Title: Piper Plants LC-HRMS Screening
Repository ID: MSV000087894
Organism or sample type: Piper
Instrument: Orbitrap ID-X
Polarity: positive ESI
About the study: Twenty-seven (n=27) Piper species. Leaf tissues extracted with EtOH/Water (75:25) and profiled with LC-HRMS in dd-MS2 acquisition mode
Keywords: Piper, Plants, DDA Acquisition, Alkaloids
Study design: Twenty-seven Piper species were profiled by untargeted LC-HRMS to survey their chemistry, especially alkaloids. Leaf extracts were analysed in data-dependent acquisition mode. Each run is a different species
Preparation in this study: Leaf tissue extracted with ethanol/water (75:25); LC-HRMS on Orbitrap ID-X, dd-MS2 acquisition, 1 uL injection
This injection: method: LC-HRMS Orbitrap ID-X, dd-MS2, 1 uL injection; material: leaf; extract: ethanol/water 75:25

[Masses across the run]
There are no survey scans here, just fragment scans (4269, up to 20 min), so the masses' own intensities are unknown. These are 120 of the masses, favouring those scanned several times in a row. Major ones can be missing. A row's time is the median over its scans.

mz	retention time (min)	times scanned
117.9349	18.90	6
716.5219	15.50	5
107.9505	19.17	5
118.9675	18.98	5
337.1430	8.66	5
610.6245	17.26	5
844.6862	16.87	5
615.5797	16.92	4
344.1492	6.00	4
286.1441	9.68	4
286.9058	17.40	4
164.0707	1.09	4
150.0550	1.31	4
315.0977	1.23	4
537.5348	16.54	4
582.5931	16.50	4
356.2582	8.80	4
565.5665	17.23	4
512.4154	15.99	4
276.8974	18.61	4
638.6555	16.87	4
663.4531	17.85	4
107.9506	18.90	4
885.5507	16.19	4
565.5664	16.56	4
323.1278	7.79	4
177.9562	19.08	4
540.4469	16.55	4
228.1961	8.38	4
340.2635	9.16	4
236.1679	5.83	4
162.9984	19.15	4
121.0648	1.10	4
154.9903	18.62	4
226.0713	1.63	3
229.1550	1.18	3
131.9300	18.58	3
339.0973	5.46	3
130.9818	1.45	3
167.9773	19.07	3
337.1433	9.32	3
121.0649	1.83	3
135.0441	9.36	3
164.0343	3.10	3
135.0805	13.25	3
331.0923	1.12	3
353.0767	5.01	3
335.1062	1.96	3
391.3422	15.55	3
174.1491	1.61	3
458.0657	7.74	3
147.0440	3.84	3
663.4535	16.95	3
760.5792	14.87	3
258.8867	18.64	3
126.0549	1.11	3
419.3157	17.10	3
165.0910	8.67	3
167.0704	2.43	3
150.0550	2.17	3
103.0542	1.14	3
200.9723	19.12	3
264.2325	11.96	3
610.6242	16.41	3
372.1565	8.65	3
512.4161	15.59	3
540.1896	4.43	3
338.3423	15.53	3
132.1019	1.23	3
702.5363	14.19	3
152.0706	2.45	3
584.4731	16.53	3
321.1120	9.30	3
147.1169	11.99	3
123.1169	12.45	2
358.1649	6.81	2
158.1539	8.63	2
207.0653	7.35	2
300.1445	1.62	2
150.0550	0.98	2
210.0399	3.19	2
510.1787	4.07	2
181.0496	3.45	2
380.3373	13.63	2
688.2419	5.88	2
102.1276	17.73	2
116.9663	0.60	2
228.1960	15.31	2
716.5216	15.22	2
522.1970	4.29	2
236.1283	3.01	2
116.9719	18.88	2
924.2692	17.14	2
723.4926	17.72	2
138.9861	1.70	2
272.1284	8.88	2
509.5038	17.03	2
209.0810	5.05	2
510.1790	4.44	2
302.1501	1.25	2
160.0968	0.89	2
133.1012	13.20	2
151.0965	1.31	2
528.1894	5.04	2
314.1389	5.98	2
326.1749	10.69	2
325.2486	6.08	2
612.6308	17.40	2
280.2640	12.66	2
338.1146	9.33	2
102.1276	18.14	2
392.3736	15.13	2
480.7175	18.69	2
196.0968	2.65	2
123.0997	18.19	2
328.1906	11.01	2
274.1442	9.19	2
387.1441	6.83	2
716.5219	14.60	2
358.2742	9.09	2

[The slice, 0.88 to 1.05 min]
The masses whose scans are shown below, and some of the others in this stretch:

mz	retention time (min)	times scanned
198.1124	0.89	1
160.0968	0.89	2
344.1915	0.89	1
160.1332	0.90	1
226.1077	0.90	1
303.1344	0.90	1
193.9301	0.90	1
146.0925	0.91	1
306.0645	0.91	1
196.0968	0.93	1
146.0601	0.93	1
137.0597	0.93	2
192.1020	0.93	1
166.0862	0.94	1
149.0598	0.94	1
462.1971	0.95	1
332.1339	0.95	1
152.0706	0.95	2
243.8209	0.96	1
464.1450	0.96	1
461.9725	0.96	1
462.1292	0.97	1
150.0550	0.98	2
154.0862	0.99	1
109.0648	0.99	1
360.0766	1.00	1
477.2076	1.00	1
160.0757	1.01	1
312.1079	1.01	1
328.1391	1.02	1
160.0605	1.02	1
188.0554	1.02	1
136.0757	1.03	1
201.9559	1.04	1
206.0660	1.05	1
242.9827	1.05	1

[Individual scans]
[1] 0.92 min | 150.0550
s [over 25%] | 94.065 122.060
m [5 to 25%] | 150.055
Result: Composition C8H8NO2+; not identified further.
Assigned peaks: m/z 150.055 precursor; m/z 122.060 C7H8NO+ loss of CO; m/z 94.065 C6H8N+ loss of C2O2

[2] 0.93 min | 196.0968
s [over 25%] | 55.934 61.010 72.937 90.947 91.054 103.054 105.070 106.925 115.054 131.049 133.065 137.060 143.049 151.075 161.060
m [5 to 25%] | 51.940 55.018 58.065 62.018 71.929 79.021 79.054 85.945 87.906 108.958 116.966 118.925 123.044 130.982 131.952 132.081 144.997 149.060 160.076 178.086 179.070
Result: Best ion formula, uncertain: C10H14NO3+.
Assigned peaks: m/z 179.070 C10H11O3+ loss of NH3; m/z 178.086 C10H12NO2+ loss of H2O; m/z 161.060 C10H9O2+ loss of H2O + NH3; m/z 160.076 C10H10NO+ loss of 2 H2O; m/z 151.075 C9H11O2+ loss of CH3NO; m/z 149.060 C9H9O2+ loss of CH5NO; m/z 143.049 C10H7O+ loss of 2 H2O + NH3; m/z 137.060 C8H9O2+ loss of C2H5NO; m/z 133.065 C9H9O+ loss of CH5NO2; m/z 132.081 C9H10N+ loss of CH2O2 + H2O; m/z 131.049 C9H7O+; m/z 123.044 C7H7O2+ loss of C3H7NO; m/z 115.054 C9H7+; m/z 105.070 C8H9+ loss of C2H5NO3; m/z 103.054 C8H7+ loss of C2H7NO3; m/z 91.054 C7H7+ loss of C3H7NO3; m/z 79.054 C6H7+ loss of C4H7NO3; m/z 58.065 C3H8N+ loss of C7H6O3; m/z 55.018 C3H3O+ loss of C7H11NO2
Ranked candidates for C10H13NO3 [M+H]+: 20% 1-(hydroxymethyl)-1,2,3,4-tetrahydroisoquinoline-6,7-diol, OCC1NCCc2cc(O)c(O)cc21; 8% 1-methyl-1,2,3,4-tetrahydroisoquinoline-4,6,7-triol, CC1NCC(O)c2cc(O)c(O)cc21; 72% other

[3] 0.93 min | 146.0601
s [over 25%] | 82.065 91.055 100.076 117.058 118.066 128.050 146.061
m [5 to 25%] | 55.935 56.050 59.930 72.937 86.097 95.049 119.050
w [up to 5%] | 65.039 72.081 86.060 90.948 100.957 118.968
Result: Composition C9H8NO+; not identified further.
Assigned peaks: m/z 146.061 precursor; m/z 128.050 C9H6N+ loss of H2O; m/z 119.050 C8H7O+ loss of HCN; m/z 118.066 C8H8N+ loss of CO; m/z 117.058 C8H7N+•; m/z 91.055 C7H7+ loss of C2HNO; m/z 65.039 C5H5+ loss of C4H3NO

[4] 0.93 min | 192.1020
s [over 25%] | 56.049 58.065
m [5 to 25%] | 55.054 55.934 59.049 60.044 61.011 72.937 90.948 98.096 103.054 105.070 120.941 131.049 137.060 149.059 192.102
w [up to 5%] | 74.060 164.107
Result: Composition C11H14NO2+; not identified further.
Assigned peaks: m/z 192.102 precursor; m/z 164.107 C10H14NO+ loss of CO; m/z 149.059 C9H9O2+ loss of C2H5N; m/z 137.060 C8H9O2+ loss of C3H5N; m/z 131.049 C9H7O+ loss of C2H7NO; m/z 105.070 C8H9+ loss of C3H5NO2; m/z 103.054 C8H7+ loss of C3H7NO2; m/z 74.060 C3H8NO+ loss of C8H6O; m/z 60.044 C2H6NO+ loss of C9H8O; m/z 59.049 C3H7O+ loss of C8H7NO; m/z 58.065 C3H8N+ loss of C8H6O2; m/z 56.049 C3H6N+ loss of C8H8O2; m/z 55.054 C4H7+ loss of C7H7NO2

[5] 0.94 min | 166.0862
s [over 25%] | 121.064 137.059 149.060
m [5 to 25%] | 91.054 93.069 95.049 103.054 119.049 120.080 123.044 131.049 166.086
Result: Composition C9H12NO2+; not identified further.
Assigned peaks: m/z 166.086 precursor; m/z 149.060 C9H9O2+ loss of NH3; m/z 137.059 C8H9O2+ loss of CH3N; m/z 131.049 C9H7O+ loss of H2O + NH3; m/z 123.044 C7H7O2+ loss of C2H5N; m/z 121.064 C8H9O+ loss of CH3NO; m/z 120.080 C8H10N+ loss of CH2O2; m/z 119.049 C8H7O+ loss of CH5NO; m/z 103.054 C8H7+ loss of CH5NO2; m/z 95.049 C6H7O+ loss of C3H5NO; m/z 93.069 C7H9+ loss of C2H3NO2; m/z 91.054 C7H7+ loss of C2H5NO2

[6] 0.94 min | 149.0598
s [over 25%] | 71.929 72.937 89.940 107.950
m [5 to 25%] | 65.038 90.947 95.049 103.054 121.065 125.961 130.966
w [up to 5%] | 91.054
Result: Best ion formula, uncertain: C9H9O2+. Possibly formed in the source. Some main peaks are unassigned, so the spectrum may be mixed.

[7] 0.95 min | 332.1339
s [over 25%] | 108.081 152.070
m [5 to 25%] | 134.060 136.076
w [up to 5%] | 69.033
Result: Composition C14H22NO8+; not identified further. Likely class: Pyridines and derivatives.
Assigned peaks: m/z 152.070 C8H10NO2+ loss of C6H12O6; m/z 136.076 C8H10NO+ loss of C6H12O7; m/z 134.060 C8H8NO+ loss of C6H14O7; m/z 108.081 C7H10N+; m/z 69.033 C4H5O+

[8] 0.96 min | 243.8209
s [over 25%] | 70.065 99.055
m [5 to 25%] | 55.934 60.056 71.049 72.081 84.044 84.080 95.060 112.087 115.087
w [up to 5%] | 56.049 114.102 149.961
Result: Unknown.

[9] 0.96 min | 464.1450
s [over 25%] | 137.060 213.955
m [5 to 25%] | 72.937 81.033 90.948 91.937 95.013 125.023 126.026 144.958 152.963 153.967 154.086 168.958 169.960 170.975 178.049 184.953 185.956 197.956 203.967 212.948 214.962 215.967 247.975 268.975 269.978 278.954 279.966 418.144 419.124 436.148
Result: Fragments with one fitting formula: 154.086 C8H12NO2+, 137.060 C8H9O2+, 125.023 C6H5O3+, 95.013 C5H3O2+, 81.033 C5H5O+.

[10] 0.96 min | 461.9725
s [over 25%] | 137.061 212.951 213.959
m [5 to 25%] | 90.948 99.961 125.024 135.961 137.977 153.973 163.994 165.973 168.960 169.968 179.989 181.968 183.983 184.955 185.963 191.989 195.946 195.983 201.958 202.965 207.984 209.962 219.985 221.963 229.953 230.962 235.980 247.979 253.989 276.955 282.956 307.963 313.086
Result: Reads as inorganic or metal-containing ion. This scan alone may not settle the call.

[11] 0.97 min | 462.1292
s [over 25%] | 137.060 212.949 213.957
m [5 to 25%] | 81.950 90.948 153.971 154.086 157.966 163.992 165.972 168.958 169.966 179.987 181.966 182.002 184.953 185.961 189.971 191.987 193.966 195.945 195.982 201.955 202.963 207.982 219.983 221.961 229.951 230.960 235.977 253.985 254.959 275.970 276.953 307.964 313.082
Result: Fragments with one fitting formula: 154.086 C8H12NO2+, 137.060 C8H9O2+.

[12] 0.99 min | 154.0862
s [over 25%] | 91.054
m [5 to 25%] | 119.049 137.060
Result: Dopamine, C8H11NO2, [M+H]+, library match (level 2). SMILES NCCc1ccc(O)c(O)c1.
Assigned peaks: m/z 137.060 C8H9O2+ loss of NH3; m/z 119.049 C8H7O+ loss of H2O + NH3; m/z 91.054 C7H7+ benzyl/tropylium

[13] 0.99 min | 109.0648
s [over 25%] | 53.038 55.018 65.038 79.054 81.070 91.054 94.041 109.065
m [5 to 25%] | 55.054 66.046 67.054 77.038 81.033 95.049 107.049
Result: C7H9O+; most likely C7H8O as [M+H]+. No structure assigned.
Assigned peaks: m/z 109.065 precursor; m/z 95.049 C6H7O+ loss of CH2; m/z 94.041 C6H6O+•; m/z 91.054 C7H7+ loss of H2O; m/z 81.070 C6H9+ loss of CO; m/z 81.033 C5H5O+ loss of C2H4; m/z 79.054 C6H7+ loss of CH2O; m/z 77.038 C6H5+ loss of CH4O; m/z 67.054 C5H7+ loss of C2H2O; m/z 65.038 C5H5+ loss of C2H4O; m/z 55.054 C4H7+ loss of C3H2O; m/z 55.018 C3H3O+ loss of C4H6; m/z 53.038 C4H5+ loss of C3H4O

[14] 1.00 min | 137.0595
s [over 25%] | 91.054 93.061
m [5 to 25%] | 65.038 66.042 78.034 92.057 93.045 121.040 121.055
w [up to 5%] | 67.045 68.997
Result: C8H9O2+; most likely C8H8O2 as [M+H]+. No structure assigned. Some main peaks are unassigned, so the spectrum may be mixed.

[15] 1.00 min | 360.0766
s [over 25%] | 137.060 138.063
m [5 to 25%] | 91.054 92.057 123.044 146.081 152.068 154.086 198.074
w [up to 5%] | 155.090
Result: Fragments with one fitting formula: 154.086 C8H12NO2+, 146.081 C6H12NO3+, 137.060 C8H9O2+, 123.044 C7H7O2+, 91.054 C7H7+.

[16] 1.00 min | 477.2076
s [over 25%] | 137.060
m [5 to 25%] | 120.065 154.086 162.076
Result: Ranked ion formulas (unconfirmed): C20H33N2O11+ 0.83. If C20H33N2O11+: fragment formulas: 162.076 C6H12NO4+, 154.086 C8H12NO2+, 137.060 C8H9O2+, 120.065 C4H10NO3+.

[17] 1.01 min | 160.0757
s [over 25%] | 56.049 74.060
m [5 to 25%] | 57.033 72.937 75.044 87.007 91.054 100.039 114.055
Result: C10H10NO+; most likely C10H9NO as [M+H]+. No structure assigned.
Assigned peaks: m/z 91.054 C7H7+ loss of C3H3NO; m/z 57.033 C3H5O+ loss of C7H5N; m/z 56.049 C3H6N+ loss of C7H4O

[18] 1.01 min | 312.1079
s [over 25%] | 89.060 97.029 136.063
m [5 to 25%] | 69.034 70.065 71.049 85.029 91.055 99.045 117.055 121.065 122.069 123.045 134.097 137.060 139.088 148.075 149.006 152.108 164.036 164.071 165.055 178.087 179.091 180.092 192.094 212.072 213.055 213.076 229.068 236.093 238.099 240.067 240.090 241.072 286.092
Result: Best ion formula, uncertain: C14H18NO7+.

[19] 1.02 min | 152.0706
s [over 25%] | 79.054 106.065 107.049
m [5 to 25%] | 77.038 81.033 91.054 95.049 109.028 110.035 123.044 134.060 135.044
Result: Composition C8H10NO2+; not identified further. Likely class: Phenols.
Assigned peaks: m/z 135.044 C8H7O2+ loss of NH3; m/z 134.060 C8H8NO+ loss of H2O; m/z 123.044 C7H7O2+ loss of CH3N; m/z 109.028 C6H5O2+ loss of C2H5N; m/z 107.049 C7H7O+ loss of CH3NO; m/z 106.065 C7H8N+ loss of CH2O2; m/z 95.049 C6H7O+ loss of C2H3NO; m/z 91.054 C7H7+ loss of CH3NO2; m/z 81.033 C5H5O+ loss of C3H5NO; m/z 79.054 C6H7+ loss of C2H3NO2; m/z 77.038 C6H5+ loss of C2H5NO2

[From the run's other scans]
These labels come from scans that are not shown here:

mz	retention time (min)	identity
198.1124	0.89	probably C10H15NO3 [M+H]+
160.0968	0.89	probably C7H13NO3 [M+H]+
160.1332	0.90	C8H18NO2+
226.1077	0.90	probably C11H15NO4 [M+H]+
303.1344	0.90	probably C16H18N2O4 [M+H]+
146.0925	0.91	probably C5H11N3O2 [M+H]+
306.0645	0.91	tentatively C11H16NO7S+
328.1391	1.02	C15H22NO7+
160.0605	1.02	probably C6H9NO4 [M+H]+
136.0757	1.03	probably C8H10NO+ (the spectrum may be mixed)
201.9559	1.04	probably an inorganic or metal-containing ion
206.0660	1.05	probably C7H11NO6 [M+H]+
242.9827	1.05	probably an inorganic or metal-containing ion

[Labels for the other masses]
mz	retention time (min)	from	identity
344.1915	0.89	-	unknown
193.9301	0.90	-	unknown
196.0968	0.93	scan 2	tentatively C10H14NO3+
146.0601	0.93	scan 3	C9H8NO+
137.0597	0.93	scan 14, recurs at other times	probably C8H8O2 [M+H]+ (the spectrum may be mixed) (perhaps background, or a peak's tail)
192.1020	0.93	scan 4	C11H14NO2+
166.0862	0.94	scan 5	C9H12NO2+
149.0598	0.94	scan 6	tentatively C9H9O2+ (the spectrum may be mixed)
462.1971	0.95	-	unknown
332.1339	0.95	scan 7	C14H22NO8+
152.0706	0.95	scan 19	C8H10NO2+
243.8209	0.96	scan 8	unknown
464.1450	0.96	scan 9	unknown
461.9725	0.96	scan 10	probably an inorganic or metal-containing ion
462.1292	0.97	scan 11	unknown
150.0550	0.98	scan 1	C8H8NO2+
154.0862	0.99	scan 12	putatively Dopamine, C8H11NO2 [M+H]+
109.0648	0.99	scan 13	probably C7H8O [M+H]+
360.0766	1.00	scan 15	unknown
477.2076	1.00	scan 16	unknown
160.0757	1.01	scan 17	probably C10H9NO [M+H]+
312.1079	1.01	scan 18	tentatively C14H18NO7+
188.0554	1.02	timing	probably [M+H-H2O]+ of the molecule that gives 206.0660 (C7H11NO6)

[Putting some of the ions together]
- At 1.05 min, 2 masses probably come from one molecule, C7H11NO6: 206.0660 [M+H]+ and 188.0554 [M+H-H2O]+.